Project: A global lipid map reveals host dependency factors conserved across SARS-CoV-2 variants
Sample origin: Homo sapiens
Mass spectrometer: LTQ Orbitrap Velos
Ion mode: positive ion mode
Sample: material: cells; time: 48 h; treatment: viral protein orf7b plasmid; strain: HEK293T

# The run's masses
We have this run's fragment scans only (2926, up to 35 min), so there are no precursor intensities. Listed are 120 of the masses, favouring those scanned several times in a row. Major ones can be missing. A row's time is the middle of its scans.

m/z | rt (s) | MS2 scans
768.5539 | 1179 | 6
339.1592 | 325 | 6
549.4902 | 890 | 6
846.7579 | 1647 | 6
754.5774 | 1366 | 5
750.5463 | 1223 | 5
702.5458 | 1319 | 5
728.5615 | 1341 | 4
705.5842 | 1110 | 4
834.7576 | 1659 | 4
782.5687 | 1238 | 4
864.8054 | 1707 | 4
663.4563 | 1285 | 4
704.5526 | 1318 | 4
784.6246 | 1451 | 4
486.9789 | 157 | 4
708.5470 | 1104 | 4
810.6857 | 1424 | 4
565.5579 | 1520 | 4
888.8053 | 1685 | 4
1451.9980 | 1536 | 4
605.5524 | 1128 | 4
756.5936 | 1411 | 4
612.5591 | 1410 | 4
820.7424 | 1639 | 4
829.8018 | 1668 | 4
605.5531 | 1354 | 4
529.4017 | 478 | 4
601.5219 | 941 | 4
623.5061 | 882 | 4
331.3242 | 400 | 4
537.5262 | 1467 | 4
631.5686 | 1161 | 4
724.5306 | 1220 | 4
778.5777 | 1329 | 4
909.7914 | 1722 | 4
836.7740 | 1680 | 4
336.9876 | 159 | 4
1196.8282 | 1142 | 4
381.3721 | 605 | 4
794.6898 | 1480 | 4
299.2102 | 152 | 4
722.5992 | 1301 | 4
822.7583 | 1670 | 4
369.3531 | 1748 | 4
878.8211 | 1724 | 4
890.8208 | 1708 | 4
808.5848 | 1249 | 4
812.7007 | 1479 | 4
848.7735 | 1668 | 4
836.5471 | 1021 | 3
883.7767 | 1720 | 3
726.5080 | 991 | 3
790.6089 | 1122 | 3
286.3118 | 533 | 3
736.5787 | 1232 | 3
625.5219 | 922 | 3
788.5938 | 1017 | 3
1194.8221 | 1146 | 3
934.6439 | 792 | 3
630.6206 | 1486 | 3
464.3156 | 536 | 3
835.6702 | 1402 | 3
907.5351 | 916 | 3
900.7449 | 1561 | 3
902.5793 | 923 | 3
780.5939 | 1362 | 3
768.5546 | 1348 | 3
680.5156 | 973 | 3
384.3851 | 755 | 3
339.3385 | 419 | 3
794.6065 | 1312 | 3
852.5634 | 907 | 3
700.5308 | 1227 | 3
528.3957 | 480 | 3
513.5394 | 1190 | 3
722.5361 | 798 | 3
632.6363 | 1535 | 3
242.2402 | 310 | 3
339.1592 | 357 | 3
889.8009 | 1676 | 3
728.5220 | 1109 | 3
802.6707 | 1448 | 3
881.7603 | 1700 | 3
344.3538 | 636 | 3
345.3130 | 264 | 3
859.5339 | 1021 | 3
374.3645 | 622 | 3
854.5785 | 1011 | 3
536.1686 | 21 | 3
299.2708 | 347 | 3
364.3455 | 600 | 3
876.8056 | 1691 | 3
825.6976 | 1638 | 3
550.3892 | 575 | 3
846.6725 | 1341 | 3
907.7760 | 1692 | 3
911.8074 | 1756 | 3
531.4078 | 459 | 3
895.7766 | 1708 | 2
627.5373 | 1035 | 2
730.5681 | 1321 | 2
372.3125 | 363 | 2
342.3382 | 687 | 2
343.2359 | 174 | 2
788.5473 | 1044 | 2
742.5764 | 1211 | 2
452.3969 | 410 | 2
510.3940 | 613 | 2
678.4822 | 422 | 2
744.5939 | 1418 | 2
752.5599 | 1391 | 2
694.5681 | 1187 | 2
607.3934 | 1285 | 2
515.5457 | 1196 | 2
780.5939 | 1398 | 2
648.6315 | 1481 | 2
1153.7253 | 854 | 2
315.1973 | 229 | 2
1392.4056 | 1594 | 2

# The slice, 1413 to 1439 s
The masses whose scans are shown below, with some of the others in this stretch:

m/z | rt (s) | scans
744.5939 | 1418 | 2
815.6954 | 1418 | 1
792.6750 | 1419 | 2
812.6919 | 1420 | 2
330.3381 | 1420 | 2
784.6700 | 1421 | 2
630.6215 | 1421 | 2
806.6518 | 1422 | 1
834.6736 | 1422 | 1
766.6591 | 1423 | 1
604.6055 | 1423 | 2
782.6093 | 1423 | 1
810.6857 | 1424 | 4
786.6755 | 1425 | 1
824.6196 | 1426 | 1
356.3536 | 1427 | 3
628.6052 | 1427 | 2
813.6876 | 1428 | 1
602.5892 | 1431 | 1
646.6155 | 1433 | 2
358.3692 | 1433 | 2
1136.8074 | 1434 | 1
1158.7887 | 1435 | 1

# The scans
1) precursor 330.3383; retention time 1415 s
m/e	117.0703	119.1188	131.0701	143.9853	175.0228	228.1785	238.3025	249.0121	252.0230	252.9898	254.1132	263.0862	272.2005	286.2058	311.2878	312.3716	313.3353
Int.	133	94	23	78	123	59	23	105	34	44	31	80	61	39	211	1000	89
Tentative composition C20H44NO2+. Much of the strong signal is not assigned to this ion.

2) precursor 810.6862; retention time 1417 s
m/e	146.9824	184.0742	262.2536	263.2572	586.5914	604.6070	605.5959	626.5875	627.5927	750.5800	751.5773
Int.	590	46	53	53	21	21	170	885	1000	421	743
Tentative composition C48H92NO8+.

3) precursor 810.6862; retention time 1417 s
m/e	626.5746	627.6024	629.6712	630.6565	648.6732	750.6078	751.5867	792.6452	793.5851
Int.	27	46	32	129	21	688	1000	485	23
Tentative composition C48H92NO8+. A better scan would help confirm this.

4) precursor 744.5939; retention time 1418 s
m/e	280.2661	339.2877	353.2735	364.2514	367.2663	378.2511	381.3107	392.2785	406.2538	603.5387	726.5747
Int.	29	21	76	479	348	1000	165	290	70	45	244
Tentative composition C42H83NO7P+. A better scan would help confirm this.

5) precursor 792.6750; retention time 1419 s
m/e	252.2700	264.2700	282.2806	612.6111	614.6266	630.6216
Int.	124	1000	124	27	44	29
Probably HexCer 42:2;O2, C48H91NO8, as [M+H-H2O]+.
Peak formulas, by exact mass:
  m/z 252.2700 C17H34N+
  m/z 264.2700 C18H34N+
  m/z 282.2806 C18H36NO+
  m/z 614.6266 C42H80NO+

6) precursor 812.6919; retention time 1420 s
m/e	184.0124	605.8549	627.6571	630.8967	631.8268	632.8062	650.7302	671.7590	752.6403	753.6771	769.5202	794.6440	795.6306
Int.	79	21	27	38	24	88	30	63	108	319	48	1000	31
Tentative composition C48H92NO8+. What was isolated is the M+2 isotope of that ion.

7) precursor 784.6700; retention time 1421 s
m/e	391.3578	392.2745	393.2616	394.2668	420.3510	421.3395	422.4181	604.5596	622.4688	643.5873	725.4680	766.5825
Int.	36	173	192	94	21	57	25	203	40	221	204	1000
Tentative composition C46H90NO8+. A better scan would help confirm this. Much of the strong signal is not assigned to this ion.

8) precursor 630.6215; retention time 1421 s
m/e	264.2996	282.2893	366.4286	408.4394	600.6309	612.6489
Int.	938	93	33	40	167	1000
Composition C42H80NO2+; not identified further. A better scan would help confirm this. Much of the strong signal is not assigned to this ion.

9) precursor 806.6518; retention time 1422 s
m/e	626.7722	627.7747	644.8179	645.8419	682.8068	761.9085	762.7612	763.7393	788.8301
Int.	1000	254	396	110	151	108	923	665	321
Tentative composition C46H89NNaO8+. This ion alone may not settle the call.

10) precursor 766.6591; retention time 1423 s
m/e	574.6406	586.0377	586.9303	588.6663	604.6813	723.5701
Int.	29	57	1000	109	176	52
Composition C46H88NO7+; not identified further. A better scan would help confirm this. Much of the strong signal is not assigned to this ion.

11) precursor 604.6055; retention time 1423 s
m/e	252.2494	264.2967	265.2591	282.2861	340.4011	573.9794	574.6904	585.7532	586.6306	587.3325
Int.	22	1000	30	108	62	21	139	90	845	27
Tentative composition C40H78NO2+. A better scan would help confirm this. Much of the strong signal is not assigned to this ion.

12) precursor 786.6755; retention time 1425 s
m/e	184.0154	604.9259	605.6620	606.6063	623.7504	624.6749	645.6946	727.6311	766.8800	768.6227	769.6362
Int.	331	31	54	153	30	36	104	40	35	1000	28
Tentative composition C46H90NO8+. What was isolated is the M+2 isotope of that ion.

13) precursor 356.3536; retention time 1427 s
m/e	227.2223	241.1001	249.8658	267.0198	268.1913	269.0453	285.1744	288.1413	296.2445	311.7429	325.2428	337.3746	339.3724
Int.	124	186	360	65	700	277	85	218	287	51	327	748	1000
Composition C22H46NO2+; not identified further. Much of the strong signal is not assigned to this ion.

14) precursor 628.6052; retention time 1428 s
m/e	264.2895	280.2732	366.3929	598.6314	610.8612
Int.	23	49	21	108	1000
Likely inorganic or metal-containing ion.

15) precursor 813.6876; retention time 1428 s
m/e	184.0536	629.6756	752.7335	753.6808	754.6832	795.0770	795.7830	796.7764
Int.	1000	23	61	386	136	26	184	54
C47H94N2O6P+; most likely C47H93N2O6P as [M+H]+. No structure assigned. A better scan would help confirm this.

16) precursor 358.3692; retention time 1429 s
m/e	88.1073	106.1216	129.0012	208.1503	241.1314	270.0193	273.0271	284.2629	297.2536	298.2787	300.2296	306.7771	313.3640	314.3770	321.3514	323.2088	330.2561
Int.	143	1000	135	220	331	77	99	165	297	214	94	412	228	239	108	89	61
Tentative composition C22H48NO2+.

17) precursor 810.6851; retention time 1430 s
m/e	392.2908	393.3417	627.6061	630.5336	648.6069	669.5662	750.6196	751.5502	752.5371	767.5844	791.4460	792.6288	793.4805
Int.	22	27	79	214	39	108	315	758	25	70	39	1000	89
Tentative composition C48H92NO8+. A better scan would help confirm this. Much of the strong signal is not assigned to this ion.

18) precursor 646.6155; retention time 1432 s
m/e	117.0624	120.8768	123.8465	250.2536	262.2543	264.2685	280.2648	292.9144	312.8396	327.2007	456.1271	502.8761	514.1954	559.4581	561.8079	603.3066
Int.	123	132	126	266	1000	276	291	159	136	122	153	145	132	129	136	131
[M+H]+ of Cer 42:3;O2, C42H79NO3.

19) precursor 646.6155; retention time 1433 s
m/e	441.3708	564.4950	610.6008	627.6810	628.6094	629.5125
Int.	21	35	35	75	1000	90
Tentative composition C42H80NO3+.

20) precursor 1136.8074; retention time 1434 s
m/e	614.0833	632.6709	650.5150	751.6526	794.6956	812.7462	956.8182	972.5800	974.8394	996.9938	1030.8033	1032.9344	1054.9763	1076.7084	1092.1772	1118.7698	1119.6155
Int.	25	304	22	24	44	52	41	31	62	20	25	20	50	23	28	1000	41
Tentative composition C60H114NO18+. A better scan would help confirm this.

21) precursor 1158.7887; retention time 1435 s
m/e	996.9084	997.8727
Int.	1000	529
Tentative composition C60H113NNaO18+. This ion alone may not settle the call.

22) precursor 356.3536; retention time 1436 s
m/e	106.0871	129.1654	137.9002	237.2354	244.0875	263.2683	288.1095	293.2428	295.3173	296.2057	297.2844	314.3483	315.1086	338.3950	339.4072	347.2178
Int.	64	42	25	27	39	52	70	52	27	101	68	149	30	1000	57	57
Tentative composition C22H46NO2+. Much of the strong signal is not assigned to this ion.

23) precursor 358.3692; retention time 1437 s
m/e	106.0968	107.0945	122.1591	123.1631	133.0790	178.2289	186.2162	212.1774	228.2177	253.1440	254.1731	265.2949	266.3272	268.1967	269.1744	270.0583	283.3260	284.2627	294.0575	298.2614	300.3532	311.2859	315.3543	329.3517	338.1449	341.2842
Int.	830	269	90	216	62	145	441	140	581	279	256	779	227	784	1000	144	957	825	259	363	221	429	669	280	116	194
Tentative composition C22H48NO2+. Much of the strong signal is not assigned to this ion.

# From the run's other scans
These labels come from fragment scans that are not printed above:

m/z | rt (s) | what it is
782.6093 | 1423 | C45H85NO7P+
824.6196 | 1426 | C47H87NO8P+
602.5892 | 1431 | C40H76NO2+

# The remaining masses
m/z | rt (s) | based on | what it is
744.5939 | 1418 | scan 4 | tentatively C42H83NO7P+
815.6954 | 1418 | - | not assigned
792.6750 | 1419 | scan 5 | likely HexCer 42:2;O2, C48H91NO8 [M+H-H2O]+
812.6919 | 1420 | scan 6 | perhaps an isotope peak of C48H92NO8+
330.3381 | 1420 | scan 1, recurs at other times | tentatively C20H44NO2+ (the spectrum may be mixed) (perhaps background, or a peak's tail)
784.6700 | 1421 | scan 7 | tentatively C46H90NO8+ (the spectrum may be mixed)
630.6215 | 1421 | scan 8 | probably C42H80NO2+ (the spectrum may be mixed)
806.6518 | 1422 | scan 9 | tentatively C46H89NNaO8+
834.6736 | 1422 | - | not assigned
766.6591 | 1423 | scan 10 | probably C46H88NO7+ (the spectrum may be mixed)
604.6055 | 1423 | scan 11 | tentatively C40H78NO2+ (the spectrum may be mixed)
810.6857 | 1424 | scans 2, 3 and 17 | tentatively C48H92NO8+
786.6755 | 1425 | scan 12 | perhaps an isotope peak of C46H90NO8+
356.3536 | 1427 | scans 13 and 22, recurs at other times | probably C22H46NO2+ (the spectrum may be mixed) (perhaps background, or a peak's tail)
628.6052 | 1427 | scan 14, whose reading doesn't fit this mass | not assigned
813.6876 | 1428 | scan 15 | probably C47H93N2O6P [M+H]+
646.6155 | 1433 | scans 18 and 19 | likely Cer 42:3;O2, C42H79NO3 [M+H]+
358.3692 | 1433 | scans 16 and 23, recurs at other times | tentatively C22H48NO2+ (perhaps background, or a peak's tail)
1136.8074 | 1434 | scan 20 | tentatively C60H114NO18+
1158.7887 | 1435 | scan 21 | tentatively C60H113NNaO18+